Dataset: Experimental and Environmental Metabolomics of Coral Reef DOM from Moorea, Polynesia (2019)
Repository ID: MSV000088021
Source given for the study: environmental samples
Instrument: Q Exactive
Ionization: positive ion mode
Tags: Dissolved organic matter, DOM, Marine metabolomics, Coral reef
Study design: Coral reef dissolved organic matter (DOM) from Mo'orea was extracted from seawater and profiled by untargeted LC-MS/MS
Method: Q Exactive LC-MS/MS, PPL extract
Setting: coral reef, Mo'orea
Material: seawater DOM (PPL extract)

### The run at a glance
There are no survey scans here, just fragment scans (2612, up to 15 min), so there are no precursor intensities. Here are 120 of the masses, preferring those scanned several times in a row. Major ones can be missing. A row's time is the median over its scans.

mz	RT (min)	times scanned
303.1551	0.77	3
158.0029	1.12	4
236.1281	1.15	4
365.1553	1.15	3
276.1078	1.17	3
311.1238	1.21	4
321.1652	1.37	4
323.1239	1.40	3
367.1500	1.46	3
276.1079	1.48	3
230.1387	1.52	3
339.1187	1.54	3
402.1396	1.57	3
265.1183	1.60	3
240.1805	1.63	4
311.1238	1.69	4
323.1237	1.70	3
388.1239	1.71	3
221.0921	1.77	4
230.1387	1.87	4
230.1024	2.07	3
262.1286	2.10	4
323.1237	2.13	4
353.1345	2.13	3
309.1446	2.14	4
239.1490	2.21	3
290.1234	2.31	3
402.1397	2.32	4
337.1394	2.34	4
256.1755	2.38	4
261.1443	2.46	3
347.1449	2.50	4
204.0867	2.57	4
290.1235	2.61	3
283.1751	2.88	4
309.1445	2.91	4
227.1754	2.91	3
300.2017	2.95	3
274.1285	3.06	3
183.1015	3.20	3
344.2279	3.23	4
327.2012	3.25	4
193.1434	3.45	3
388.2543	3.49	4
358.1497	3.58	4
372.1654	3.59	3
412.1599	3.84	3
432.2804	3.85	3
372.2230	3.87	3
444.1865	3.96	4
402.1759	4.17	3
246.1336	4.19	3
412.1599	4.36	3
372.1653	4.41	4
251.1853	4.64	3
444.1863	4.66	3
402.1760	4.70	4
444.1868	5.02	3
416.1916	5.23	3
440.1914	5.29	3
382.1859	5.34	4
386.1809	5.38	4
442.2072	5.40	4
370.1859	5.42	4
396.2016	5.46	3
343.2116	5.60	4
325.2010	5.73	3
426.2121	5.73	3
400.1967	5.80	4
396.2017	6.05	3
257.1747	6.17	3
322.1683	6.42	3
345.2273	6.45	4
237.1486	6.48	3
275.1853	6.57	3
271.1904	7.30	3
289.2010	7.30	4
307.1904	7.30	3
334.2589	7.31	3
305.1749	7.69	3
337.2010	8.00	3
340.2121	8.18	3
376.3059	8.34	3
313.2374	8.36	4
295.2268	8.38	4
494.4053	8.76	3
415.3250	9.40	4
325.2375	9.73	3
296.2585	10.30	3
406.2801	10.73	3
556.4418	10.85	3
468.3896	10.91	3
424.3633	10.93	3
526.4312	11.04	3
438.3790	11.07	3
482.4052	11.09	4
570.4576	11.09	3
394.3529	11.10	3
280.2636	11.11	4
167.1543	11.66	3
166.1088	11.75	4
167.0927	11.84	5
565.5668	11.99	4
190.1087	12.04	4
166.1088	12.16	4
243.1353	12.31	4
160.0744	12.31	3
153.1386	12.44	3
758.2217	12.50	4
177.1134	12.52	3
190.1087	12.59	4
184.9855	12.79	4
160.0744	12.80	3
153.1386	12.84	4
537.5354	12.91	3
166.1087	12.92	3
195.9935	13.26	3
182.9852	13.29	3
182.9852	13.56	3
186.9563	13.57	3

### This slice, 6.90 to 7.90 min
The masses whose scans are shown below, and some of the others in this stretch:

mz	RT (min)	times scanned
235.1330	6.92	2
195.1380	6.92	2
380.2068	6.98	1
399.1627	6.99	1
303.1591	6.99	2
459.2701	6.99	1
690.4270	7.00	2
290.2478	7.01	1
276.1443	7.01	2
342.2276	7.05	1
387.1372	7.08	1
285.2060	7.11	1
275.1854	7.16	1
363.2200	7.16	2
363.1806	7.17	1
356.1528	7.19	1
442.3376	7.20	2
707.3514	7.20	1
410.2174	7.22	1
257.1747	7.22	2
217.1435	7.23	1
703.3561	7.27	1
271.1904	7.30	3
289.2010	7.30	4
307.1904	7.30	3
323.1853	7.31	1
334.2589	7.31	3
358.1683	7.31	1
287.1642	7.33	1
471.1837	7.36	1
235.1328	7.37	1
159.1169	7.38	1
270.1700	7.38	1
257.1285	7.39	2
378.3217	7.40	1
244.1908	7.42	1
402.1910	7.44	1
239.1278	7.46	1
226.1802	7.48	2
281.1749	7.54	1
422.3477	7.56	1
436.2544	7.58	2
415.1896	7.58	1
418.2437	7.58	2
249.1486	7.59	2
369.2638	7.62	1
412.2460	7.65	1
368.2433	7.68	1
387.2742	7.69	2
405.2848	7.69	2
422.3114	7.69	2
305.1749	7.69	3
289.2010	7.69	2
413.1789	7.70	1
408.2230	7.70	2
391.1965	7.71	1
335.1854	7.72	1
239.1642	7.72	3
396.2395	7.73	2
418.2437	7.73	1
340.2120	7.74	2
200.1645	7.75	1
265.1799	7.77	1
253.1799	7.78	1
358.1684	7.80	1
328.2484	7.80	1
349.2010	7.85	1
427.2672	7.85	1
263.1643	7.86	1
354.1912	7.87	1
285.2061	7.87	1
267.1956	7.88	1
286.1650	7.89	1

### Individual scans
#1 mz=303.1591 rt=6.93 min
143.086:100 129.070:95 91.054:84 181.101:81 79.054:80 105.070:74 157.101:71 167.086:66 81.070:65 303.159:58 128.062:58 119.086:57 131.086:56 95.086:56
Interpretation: Ion formula C18H23O4+; adduct and structure open. Estimated probability 1.00.
Peak formulas, by exact mass: 79.054 C6H7+; 81.070 C6H9+; 91.054 C7H7+; 95.086 C7H11+; 105.070 C8H9+ (C10H14O4 lost); 119.086 C9H11+ (C9H12O4 lost); 128.062 C10H8+•; 129.070 C10H9+ (C8H14O4 lost); 131.086 C10H11+ (C8H12O4 lost); 143.086 C11H11+ (C7H12O4 lost); 157.101 C12H13+ (C6H10O4 lost); 167.086 C13H11+ (C5H12O4 lost); 181.101 C14H13+ (C4H10O4 lost); 303.159 precursor

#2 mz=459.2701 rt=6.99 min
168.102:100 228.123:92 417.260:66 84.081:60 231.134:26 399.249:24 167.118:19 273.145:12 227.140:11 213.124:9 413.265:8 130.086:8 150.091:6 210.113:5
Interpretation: Likely formula C22H38N2O8 ([M+H]+, ion C22H39N2O8+). Estimated probability 0.84.
Peak formulas, by exact mass: 84.081 C5H10N+; 130.086 C6H12NO2+; 150.091 C9H12NO+; 167.118 C9H15N2O+; 168.102 C9H14NO2+; 210.113 C11H16NO3+; 213.124 C10H17N2O3+; 227.140 C11H19N2O3+; 228.123 C11H18NO4+; 231.134 C10H19N2O4+; 273.145 C12H21N2O5+ (C10H18O3 lost); 399.249 C20H35N2O6+ (C2H4O2 lost); 413.265 C21H37N2O6+ (CH2O2 lost); 417.260 C20H37N2O7+ (C2H2O lost)

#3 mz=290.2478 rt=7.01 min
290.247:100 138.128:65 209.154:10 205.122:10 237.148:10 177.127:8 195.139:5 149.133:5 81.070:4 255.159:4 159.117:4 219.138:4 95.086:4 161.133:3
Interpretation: Ion formula C19H32NO+; adduct and structure open. Estimated probability 0.90.
Peak formulas, by exact mass: 81.070 C6H9+; 95.086 C7H11+ (C12H21NO lost); 138.128 C9H16N+ (C10H16O lost); 149.133 C11H17+ (C8H15NO lost); 159.117 C12H15+ (C7H17NO lost); 161.133 C12H17+ (C7H15NO lost); 177.127 C12H17O+ (C7H15N lost); 290.247 precursor

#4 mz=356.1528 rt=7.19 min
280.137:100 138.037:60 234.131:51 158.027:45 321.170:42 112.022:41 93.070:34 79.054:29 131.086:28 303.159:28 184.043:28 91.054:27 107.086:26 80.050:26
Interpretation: Tentative composition C17H26NO5S+. Estimated probability 0.65.
Peak formulas, by exact mass: 79.054 C6H7+; 80.050 C5H6N+; 91.054 C7H7+; 93.070 C7H9+; 107.086 C8H11+; 112.022 C5H6NS+; 131.086 C10H11+; 138.037 C7H8NS+; 158.027 C6H8NO2S+ (C11H18O3 lost); 184.043 C8H10NO2S+ (C9H16O3 lost); 234.131 C14H20NS+ (C3H6O5 lost); 280.137 C15H22NO2S+ (C2H4O3 lost)

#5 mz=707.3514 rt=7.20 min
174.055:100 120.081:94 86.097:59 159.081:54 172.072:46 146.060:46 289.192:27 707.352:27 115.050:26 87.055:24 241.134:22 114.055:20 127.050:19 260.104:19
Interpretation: Likely formula C35H46N8O8 ([M+H]+, ion C35H47N8O8+). Estimated probability 0.97.
Peak formulas, by exact mass: 86.097 C5H12N+; 87.055 C3H7N2O+; 114.055 C5H8NO2+; 115.050 C4H7N2O2+; 120.081 C8H10N+; 127.050 C5H7N2O2+; 146.060 C9H8NO+; 159.081 C11H11O+; 172.072 C6H10N3O3+; 174.055 C10H8NO2+; 241.134 C15H17N2O+; 260.104 C15H16O4+•; 289.192 C17H25N2O2+; 707.352 precursor

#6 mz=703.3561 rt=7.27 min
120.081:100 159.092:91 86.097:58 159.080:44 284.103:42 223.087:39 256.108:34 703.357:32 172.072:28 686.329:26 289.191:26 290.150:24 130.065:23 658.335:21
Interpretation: Likely formula C36H46N8O7 ([M+H]+, ion C36H47N8O7+). Estimated probability 0.98. Class: Carboxylic acids and derivatives.
Peak formulas, by exact mass: 86.097 C5H12N+; 120.081 C8H10N+; 130.065 C9H8N+; 159.080 C11H11O+; 159.092 C10H11N2+; 172.072 C6H10N3O3+; 223.087 C14H11N2O+; 256.108 C14H14N3O2+; 284.103 C15H14N3O3+; 289.191 C17H25N2O2+; 290.150 C15H20N3O3+; 658.335 C35H44N7O6+ (CH3NO lost); 686.329 C36H44N7O7+ (NH3 lost); 703.357 precursor

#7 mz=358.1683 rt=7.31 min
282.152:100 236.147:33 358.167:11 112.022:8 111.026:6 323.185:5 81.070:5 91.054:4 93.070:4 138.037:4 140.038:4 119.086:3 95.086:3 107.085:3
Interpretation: Tentative composition C17H28NO5S+. Estimated probability 0.77.
Peak formulas, by exact mass: 81.070 C6H9+; 91.054 C7H7+; 111.026 C6H7S+; 112.022 C5H6NS+; 236.147 C14H22NS+ (C3H6O5 lost); 282.152 C15H24NO2S+ (C2H4O3 lost); 358.167 precursor

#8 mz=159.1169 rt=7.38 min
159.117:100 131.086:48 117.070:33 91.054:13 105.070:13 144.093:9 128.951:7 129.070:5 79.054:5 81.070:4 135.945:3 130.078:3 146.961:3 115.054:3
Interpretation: Ion formula C12H15+; adduct and structure open. Estimated probability 1.00.
Peak formulas, by exact mass: 79.054 C6H7+ (C6H8 lost); 81.070 C6H9+ (C6H6 lost); 91.054 C7H7+ (C5H8 lost); 105.070 C8H9+ (C4H6 lost); 115.054 C9H7+ (C3H8 lost); 117.070 C9H9+ (C3H6 lost); 129.070 C10H9+ (C2H6 lost); 131.086 C10H11+ (C2H4 lost); 144.093 C11H12+•; 159.117 precursor

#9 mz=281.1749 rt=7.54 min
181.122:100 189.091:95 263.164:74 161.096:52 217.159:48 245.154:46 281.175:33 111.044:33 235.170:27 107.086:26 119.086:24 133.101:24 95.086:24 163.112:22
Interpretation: Likely formula C16H24O4 ([M+H]+, ion C16H25O4+). Estimated probability 0.72.
Peak formulas, by exact mass: 95.086 C7H11+ (C9H14O4 lost); 107.086 C8H11+ (C8H14O4 lost); 111.044 C6H7O2+ (C10H18O2 lost); 119.086 C9H11+ (C7H14O4 lost); 133.101 C10H13+ (C6H12O4 lost); 161.096 C11H13O+ (C5H12O3 lost); 163.112 C11H15O+ (C5H10O3 lost); 181.122 C11H17O2+ (C5H8O2 lost); 217.159 C15H21O+ (CH2O2 + H2O lost); 235.170 C15H23O2+ (CH2O2 lost); 245.154 C16H21O2+ (2 H2O lost); 263.164 C16H23O3+ (H2O lost); 281.175 precursor
Ranked candidates for C16H24O4 [M+H]+: CC1CCCC=CC2CC(O)CC2C(O)C=CC(=O)O1 (0.13); CC1CCC2C(C)C(=O)OC3CC4(C)CCC1C32OO4 (0.08); CC1CCC2C(C)C(=O)CC3OC4(C)CCC1C32OO4 (0.05); CC1CCC2C(C)C(=O)CC3OC4(C)OC32C1CC4O (0.04); other (0.70)

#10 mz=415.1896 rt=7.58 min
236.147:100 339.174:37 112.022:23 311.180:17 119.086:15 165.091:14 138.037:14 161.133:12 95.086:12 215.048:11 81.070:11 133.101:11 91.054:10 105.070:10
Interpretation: Formula candidates: C19H31N2O6S+, score 0.62. If C19H31N2O6S+: assigned product ions: 339.174 C17H27N2O3S+, 236.147 C14H22NS+, 165.091 C10H13O2+, 161.133 C12H17+, 138.037 C7H8NS+, 133.101 C10H13+, 119.086 C9H11+, 112.022 C5H6NS+, 105.070 C8H9+, 95.086 C7H11+, 91.054 C7H7+, 81.070 C6H9+. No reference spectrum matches.

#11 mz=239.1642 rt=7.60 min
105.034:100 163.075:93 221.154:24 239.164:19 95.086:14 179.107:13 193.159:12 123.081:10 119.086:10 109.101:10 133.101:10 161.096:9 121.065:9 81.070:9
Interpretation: Ion formula C14H23O3+; adduct and structure open. Estimated probability 1.00.
Peak formulas, by exact mass: 81.070 C6H9+ (C8H14O3 lost); 95.086 C7H11+ (C7H12O3 lost); 105.034 C7H5O+; 109.101 C8H13+ (C6H10O3 lost); 119.086 C9H11+ (C5H12O3 lost); 121.065 C8H9O+ (C6H14O2 lost); 123.081 C8H11O+ (C6H12O2 lost); 133.101 C10H13+ (C4H10O3 lost); 161.096 C11H13O+; 179.107 C11H15O2+ (C3H8O lost); 193.159 C13H21O+ (CH2O2 lost); 221.154 C14H21O2+ (H2O lost); 239.164 precursor

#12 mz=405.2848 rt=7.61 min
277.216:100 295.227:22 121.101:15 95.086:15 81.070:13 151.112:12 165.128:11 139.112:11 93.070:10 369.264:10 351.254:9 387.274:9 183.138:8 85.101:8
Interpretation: A weak lead: MG 18:1;O3, C21H40O7, [M+H]+. Estimated probability 0.54.
Peak formulas, by exact mass: 81.070 C6H9+; 85.101 C6H13+; 93.070 C7H9+; 95.086 C7H11+; 121.101 C9H13+; 139.112 C9H15O+; 151.112 C10H15O+; 165.128 C11H17O+; 183.138 C11H19O2+; 277.216 C18H29O2+; 295.227 C18H31O3+; 351.254 C21H35O4+ (3 H2O lost); 369.264 C21H37O5+ (2 H2O lost); 387.274 C21H39O6+ (H2O lost)

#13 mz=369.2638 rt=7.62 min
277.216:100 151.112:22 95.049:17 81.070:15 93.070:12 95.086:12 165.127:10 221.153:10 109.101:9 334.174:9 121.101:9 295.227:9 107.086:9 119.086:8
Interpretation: Elutes with scan 12, and the two masses fit one molecule, C21H40O7, as [M+H]+ there and [M+H-2H2O]+ here. The ion is then C21H37O5+.
Peak formulas, by exact mass: 81.070 C6H9+; 93.070 C7H9+; 95.049 C6H7O+; 95.086 C7H11+; 107.086 C8H11+; 109.101 C8H13+; 119.086 C9H11+; 121.101 C9H13+; 151.112 C10H15O+; 165.127 C11H17O+; 221.153 C14H21O2+ (C7H16O3 lost); 277.216 C18H29O2+ (C3H8O3 lost); 295.227 C18H31O3+ (C3H6O2 lost)

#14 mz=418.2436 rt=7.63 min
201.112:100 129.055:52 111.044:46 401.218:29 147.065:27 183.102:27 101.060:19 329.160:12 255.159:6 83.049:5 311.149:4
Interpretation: Ion formula C20H36NO8+; adduct and structure open. Estimated probability 1.00.
Peak formulas, by exact mass: 83.049 C5H7O+; 101.060 C5H9O2+; 111.044 C6H7O2+; 129.055 C6H9O3+; 147.065 C6H11O4+; 183.102 C10H15O3+; 201.112 C10H17O4+; 255.159 C14H23O4+ (C6H13NO4 lost); 329.160 C16H25O7+ (C4H11NO lost); 401.218 C20H33O8+ (NH3 lost)

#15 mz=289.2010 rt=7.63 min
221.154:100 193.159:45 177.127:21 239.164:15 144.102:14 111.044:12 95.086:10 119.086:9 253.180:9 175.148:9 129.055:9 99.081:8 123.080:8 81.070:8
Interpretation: Likely formula C15H28O5 ([M+H]+, ion C15H29O5+). Estimated probability 0.98.
Peak formulas, by exact mass: 81.070 C6H9+; 95.086 C7H11+ (C8H18O5 lost); 99.081 C6H11O+ (C9H18O4 lost); 111.044 C6H7O2+; 119.086 C9H11+; 123.080 C8H11O+; 129.055 C6H9O3+ (C9H20O2 lost); 175.148 C13H19+; 177.127 C12H17O+; 193.159 C13H21O+; 221.154 C14H21O2+; 239.164 C14H23O3+; 253.180 C15H25O3+ (2 H2O lost)

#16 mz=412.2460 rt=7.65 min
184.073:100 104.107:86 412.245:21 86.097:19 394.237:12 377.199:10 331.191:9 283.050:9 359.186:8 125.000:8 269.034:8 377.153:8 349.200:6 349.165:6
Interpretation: Fragments are those of a lysophosphatidylcholine. Mass fits LPC 10:0, C18H38NO7P, as [M+H]+. The spectrum gives chain length, not branching or attachment site.
Peak formulas, by exact mass: 86.097 C5H12N+; 104.107 C5H14NO+; 125.000 C2H6O4P+; 184.073 C5H15NO4P+; 412.245 precursor

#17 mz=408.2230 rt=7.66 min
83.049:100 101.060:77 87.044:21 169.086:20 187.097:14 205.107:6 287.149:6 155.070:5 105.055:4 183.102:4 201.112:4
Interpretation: Likely formula C18H30O9 ([M+NH4]+, ion C18H34NO9+). Estimated probability 0.97. Class: Carboxylic acids and derivatives.
Peak formulas, by exact mass: 83.049 C5H7O+; 87.044 C4H7O2+; 101.060 C5H9O2+; 105.055 C4H9O3+; 155.070 C8H11O3+; 169.086 C9H13O3+; 183.102 C10H15O3+; 187.097 C9H15O4+; 205.107 C9H17O5+; 287.149 C14H23O6+ (C4H11NO3 lost)

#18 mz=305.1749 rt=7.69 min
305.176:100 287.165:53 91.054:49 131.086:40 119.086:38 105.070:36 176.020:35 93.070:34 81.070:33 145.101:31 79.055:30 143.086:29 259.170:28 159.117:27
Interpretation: Level 3: related to the [M+H-H2O]+ ion of 12,15-dihydroxy-7-methyl-8-oxabicyclo[11.3.0]hexadeca-2,10-dien-9-one, CC1CCCC=CC2CC(O)CC2C(O)C=CC(=O)O1, with +C2H2O (+42.0106 Da). Ion formula C18H25O4+. The link is tentative.
Peak formulas, by exact mass: 79.055 C6H7+; 81.070 C6H9+; 91.054 C7H7+; 93.070 C7H9+; 105.070 C8H9+; 119.086 C9H11+ (C9H14O4 lost); 131.086 C10H11+ (C8H14O4 lost); 143.086 C11H11+ (C7H14O4 lost); 145.101 C11H13+ (C7H12O4 lost); 159.117 C12H15+ (C6H10O4 lost); 259.170 C17H23O2+ (CH2O2 lost); 287.165 C18H23O3+ (H2O lost); 305.176 precursor

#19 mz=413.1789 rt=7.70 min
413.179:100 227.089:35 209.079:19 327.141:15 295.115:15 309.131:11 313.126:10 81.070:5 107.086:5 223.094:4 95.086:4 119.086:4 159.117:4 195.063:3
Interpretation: Comes out with scan 17, and the two masses fit one molecule, C18H30O9, as [M+NH4]+ there and [M+Na]+ here. The ion is then C18H30NaO9+.
Peak formulas, by exact mass: 81.070 C6H9+; 95.086 C7H11+; 107.086 C8H11+; 119.086 C9H11+; 159.117 C12H15+; 195.063 C8H12NaO4+; 209.079 C9H14NaO4+; 223.094 C10H16NaO4+ (C8H14O5 lost); 227.089 C9H16NaO5+ (C9H14O4 lost); 295.115 C13H20NaO6+ (C5H10O3 lost); 309.131 C14H22NaO6+ (C4H8O3 lost); 313.126 C13H22NaO7+ (C5H8O2 lost); 327.141 C14H24NaO7+ (C4H6O2 lost); 413.179 precursor

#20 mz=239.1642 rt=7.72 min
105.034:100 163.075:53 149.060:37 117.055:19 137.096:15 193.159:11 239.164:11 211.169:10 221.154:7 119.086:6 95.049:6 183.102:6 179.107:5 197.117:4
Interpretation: Ion formula C14H23O3+; adduct and structure open. Estimated probability 0.97.
Peak formulas, by exact mass: 95.049 C6H7O+ (C8H16O2 lost); 105.034 C7H5O+; 117.055 C5H9O3+ (C9H14 lost); 119.086 C9H11+ (C5H12O3 lost); 137.096 C9H13O+ (C5H10O2 lost); 179.107 C11H15O2+ (C3H8O lost); 183.102 C10H15O3+ (C4H8 lost); 193.159 C13H21O+ (CH2O2 lost); 211.169 C13H23O2+ (CO lost); 221.154 C14H21O2+ (H2O lost); 239.164 precursor

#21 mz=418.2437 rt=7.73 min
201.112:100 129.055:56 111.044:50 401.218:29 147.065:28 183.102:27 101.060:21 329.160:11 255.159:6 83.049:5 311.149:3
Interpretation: Ion formula C20H36NO8+; adduct and structure open. Estimated probability 1.00.
Peak formulas, by exact mass: 83.049 C5H7O+; 101.060 C5H9O2+; 111.044 C6H7O2+; 129.055 C6H9O3+; 147.065 C6H11O4+; 183.102 C10H15O3+; 201.112 C10H17O4+; 255.159 C14H23O4+ (C6H13NO4 lost); 329.160 C16H25O7+ (C4H11NO lost); 401.218 C20H33O8+ (NH3 lost)

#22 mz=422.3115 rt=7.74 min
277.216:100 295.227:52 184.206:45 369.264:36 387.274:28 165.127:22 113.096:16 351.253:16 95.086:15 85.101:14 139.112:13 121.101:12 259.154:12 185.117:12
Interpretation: Comes out with scan 12, and together they fit one molecule, C21H40O7, as [M+H]+ there and [M+NH4]+ here. The ion is then C21H44NO7+.
Peak formulas, by exact mass: 85.101 C6H13+; 95.086 C7H11+; 113.096 C7H13O+; 121.101 C9H13+; 139.112 C9H15O+; 165.127 C11H17O+; 184.206 C12H26N+; 185.117 C10H17O3+; 277.216 C18H29O2+; 295.227 C18H31O3+; 351.253 C21H35O4+; 369.264 C21H37O5+ (2 H2O + NH3 lost); 387.274 C21H39O6+ (H2O + NH3 lost)

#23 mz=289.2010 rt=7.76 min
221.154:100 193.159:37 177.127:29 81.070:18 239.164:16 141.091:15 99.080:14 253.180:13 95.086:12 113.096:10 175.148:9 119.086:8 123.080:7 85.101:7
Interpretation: Likely formula C15H28O5 ([M+H]+, ion C15H29O5+). Estimated probability 1.00.
Peak formulas, by exact mass: 81.070 C6H9+; 85.101 C6H13+; 95.086 C7H11+ (C8H18O5 lost); 99.080 C6H11O+ (C9H18O4 lost); 113.096 C7H13O+ (C8H16O4 lost); 119.086 C9H11+; 123.080 C8H11O+; 141.091 C8H13O2+ (C7H16O3 lost); 175.148 C13H19+; 177.127 C12H17O+; 193.159 C13H21O+; 221.154 C14H21O2+; 239.164 C14H23O3+; 253.180 C15H25O3+ (2 H2O lost)

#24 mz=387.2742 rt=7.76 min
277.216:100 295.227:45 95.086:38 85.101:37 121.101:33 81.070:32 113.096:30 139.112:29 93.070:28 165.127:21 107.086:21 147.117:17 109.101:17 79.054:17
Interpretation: Elutes with scan 12, and the two masses fit one molecule, C21H40O7, as [M+H]+ there and [M+H-H2O]+ here. That would make the ion C21H39O6+.
Peak formulas, by exact mass: 79.054 C6H7+; 81.070 C6H9+; 85.101 C6H13+; 93.070 C7H9+; 95.086 C7H11+; 107.086 C8H11+; 109.101 C8H13+; 113.096 C7H13O+; 121.101 C9H13+; 139.112 C9H15O+; 147.117 C11H15+; 165.127 C11H17O+; 277.216 C18H29O2+; 295.227 C18H31O3+ (C3H8O3 lost)

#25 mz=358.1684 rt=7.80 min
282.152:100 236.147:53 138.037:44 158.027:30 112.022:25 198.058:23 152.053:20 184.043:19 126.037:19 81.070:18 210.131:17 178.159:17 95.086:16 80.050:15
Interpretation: Tentative composition C17H28NO5S+. Estimated probability 0.79.
Peak formulas, by exact mass: 80.050 C5H6N+; 81.070 C6H9+; 95.086 C7H11+; 112.022 C5H6NS+; 126.037 C6H8NS+; 138.037 C7H8NS+; 152.053 C8H10NS+; 158.027 C6H8NO2S+; 178.159 C12H20N+ (C5H8O5S lost); 184.043 C8H10NO2S+ (C9H18O3 lost); 198.058 C9H12NO2S+ (C8H16O3 lost); 210.131 C12H20NS+ (C5H8O5 lost); 236.147 C14H22NS+ (C3H6O5 lost); 282.152 C15H24NO2S+ (C2H4O3 lost)

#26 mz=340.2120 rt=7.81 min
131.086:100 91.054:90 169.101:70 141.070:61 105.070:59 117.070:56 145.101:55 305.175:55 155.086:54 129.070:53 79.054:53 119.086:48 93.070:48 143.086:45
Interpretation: Likely formula C18H26O5 ([M+NH4]+, ion C18H30NO5+). Estimated probability 0.93.
Peak formulas, by exact mass: 79.054 C6H7+; 91.054 C7H7+; 93.070 C7H9+; 105.070 C8H9+; 117.070 C9H9+; 119.086 C9H11+; 129.070 C10H9+; 131.086 C10H11+; 141.070 C11H9+; 143.086 C11H11+; 145.101 C11H13+ (C7H17NO5 lost); 155.086 C12H11+; 169.101 C13H13+; 305.175 C18H25O4+ (H2O + NH3 lost)

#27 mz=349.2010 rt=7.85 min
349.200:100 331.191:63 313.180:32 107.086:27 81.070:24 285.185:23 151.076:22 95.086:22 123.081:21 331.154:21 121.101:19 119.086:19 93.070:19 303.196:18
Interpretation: Likely formula C20H28O5 ([M+H]+, ion C20H29O5+). Estimated probability 0.72.
Peak formulas, by exact mass: 81.070 C6H9+; 93.070 C7H9+; 95.086 C7H11+; 107.086 C8H11+; 119.086 C9H11+; 121.101 C9H13+; 123.081 C8H11O+; 151.076 C9H11O2+ (C11H18O3 lost); 285.185 C19H25O2+ (CH2O2 + H2O lost); 303.196 C19H27O3+ (CH2O2 lost); 313.180 C20H25O3+ (2 H2O lost); 331.191 C20H27O4+ (H2O lost); 349.200 precursor

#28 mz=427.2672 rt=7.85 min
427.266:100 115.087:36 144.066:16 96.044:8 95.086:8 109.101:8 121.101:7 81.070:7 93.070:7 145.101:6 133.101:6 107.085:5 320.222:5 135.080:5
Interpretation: Likely formula C21H40O7 ([M+Na]+, ion C21H40NaO7+). Estimated probability 0.91. Class: Fatty Acyls. This ion alone may not settle the call.
Peak formulas, by exact mass: 81.070 C6H9+; 93.070 C7H9+; 95.086 C7H11+; 107.085 C8H11+; 109.101 C8H13+; 121.101 C9H13+; 133.101 C10H13+; 135.080 C9H11O+; 145.101 C11H13+; 427.266 precursor

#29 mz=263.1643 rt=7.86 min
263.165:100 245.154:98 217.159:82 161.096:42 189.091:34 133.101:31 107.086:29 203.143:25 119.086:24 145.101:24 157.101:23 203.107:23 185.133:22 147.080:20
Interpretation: Ion formula C16H23O3+; adduct and structure open. Estimated probability 1.00.
Peak formulas, by exact mass: 107.086 C8H11+ (C8H12O3 lost); 119.086 C9H11+ (C7H12O3 lost); 133.101 C10H13+ (C6H10O3 lost); 145.101 C11H13+ (C5H10O3 lost); 147.080 C10H11O+ (C6H12O2 lost); 157.101 C12H13+ (C4H10O3 lost); 161.096 C11H13O+ (C5H10O2 lost); 185.133 C14H17+ (C2H6O3 lost); 189.091 C12H13O2+ (C4H10O lost); 203.107 C13H15O2+ (C3H8O lost); 203.143 C14H19O+ (C2H4O2 lost); 217.159 C15H21O+ (CH2O2 lost); 245.154 C16H21O2+ (H2O lost); 263.165 precursor

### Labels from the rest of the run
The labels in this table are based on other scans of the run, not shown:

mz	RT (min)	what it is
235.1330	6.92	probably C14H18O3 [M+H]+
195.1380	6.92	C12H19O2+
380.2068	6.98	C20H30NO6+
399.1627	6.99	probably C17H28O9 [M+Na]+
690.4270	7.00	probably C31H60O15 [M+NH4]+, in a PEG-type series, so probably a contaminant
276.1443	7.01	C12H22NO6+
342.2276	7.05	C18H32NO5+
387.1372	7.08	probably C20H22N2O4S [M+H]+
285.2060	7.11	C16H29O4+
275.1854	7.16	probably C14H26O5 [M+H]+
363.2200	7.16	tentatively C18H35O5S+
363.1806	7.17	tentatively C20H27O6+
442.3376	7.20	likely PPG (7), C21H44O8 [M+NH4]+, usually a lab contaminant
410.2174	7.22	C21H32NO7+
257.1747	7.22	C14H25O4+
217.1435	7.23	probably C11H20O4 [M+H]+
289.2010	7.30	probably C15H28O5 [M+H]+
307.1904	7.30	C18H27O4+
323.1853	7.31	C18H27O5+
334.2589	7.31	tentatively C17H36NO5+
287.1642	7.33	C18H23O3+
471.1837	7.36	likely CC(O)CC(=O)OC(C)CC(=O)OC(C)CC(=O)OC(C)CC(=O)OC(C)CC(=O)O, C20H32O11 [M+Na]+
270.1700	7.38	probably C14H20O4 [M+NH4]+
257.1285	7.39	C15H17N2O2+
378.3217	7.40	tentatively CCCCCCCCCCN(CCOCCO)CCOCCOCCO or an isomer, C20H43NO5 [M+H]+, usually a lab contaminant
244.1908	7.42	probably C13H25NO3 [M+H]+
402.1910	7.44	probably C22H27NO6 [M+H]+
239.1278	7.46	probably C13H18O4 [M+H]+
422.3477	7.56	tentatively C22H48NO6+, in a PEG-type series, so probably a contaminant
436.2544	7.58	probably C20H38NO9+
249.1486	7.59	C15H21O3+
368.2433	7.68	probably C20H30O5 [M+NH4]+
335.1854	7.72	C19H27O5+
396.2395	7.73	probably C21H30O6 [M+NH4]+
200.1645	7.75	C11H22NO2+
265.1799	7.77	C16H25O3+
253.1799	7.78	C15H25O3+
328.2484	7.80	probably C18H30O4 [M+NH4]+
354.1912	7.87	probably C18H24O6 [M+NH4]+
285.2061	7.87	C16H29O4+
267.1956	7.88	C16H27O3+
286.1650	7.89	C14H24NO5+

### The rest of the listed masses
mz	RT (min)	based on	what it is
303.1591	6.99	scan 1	C18H23O4+
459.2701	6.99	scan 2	probably C22H38N2O8 [M+H]+
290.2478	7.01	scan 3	C19H32NO+
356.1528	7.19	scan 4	tentatively C17H26NO5S+
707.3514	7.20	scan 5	probably C35H46N8O8 [M+H]+
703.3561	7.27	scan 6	probably C36H46N8O7 [M+H]+
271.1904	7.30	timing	probably [M+H-H2O]+ of the molecule that gives 289.2010 (C15H28O5)
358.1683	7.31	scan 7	tentatively C17H28NO5S+
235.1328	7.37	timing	probably [M+H-H2O]+ of the molecule that gives 270.1700 (C14H20O4)
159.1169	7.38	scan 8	C12H15+
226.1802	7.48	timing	probably [M+H-H2O]+ of the molecule that gives 244.1908 (C13H25NO3)
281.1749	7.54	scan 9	probably C16H24O4 [M+H]+
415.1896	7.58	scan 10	unlabelled
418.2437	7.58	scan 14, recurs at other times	C20H36NO8+ (perhaps background, or a peak's tail)
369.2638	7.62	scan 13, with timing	probably [M+H-2H2O]+ of the molecule that gives 405.2848 (tentatively MG 18:1;O3)
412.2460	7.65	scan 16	LPC 10:0, C18H38NO7P [M+H]+
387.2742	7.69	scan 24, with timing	probably [M+H-H2O]+ of the molecule that gives 405.2848 (tentatively MG 18:1;O3)
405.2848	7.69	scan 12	tentatively MG 18:1;O3, C21H40O7 [M+H]+
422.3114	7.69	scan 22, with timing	probably [M+NH4]+ of the molecule that gives 405.2848 (tentatively MG 18:1;O3)
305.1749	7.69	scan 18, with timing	probably [M+H-H2O]+ of the molecule that gives 340.2120 (C18H26O5)
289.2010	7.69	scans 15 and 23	probably C15H28O5 [M+H]+
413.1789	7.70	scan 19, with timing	probably [M+Na]+ of the molecule that gives 408.2230 (C18H30O9)
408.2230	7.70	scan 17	probably C18H30O9 [M+NH4]+
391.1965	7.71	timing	probably [M+H]+ of the molecule that gives 408.2230 (C18H30O9)
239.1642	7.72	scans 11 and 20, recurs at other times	C14H23O3+ (perhaps background, or a peak's tail)
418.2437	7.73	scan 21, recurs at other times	C20H36NO8+ (perhaps background, or a peak's tail)
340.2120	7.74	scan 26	probably C18H26O5 [M+NH4]+
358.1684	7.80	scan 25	tentatively C17H28NO5S+
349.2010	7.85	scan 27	probably C20H28O5 [M+H]+
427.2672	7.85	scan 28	probably C21H40O7 [M+Na]+
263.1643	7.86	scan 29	C16H23O3+

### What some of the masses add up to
- At 7.30 min, 2 masses probably come from one molecule, C15H28O5: 289.2010 [M+H]+ and 271.1904 [M+H-H2O]+.
- At 7.38 min, 2 masses probably come from one molecule, C14H20O4: 270.1700 [M+NH4]+ and 235.1328 [M+H-H2O]+.
- At 7.42 min, 2 masses probably come from one molecule, C13H25NO3: 244.1908 [M+H]+ and 226.1802 [M+H-H2O]+.
- At 7.69 min, 4 masses probably come from one molecule, tentatively MG 18:1;O3 (C21H40O7): 405.2848 [M+H]+, 422.3114 [M+NH4]+, 387.2742 [M+H-H2O]+ and 369.2638 [M+H-2H2O]+.
- At 7.70 min, 3 masses probably come from one molecule, C18H30O9: 408.2230 [M+NH4]+, 391.1965 [M+H]+ and 413.1789 [M+Na]+.
- At 7.74 min, 2 masses probably come from one molecule, C18H26O5: 340.2120 [M+NH4]+ and 305.1749 [M+H-H2O]+.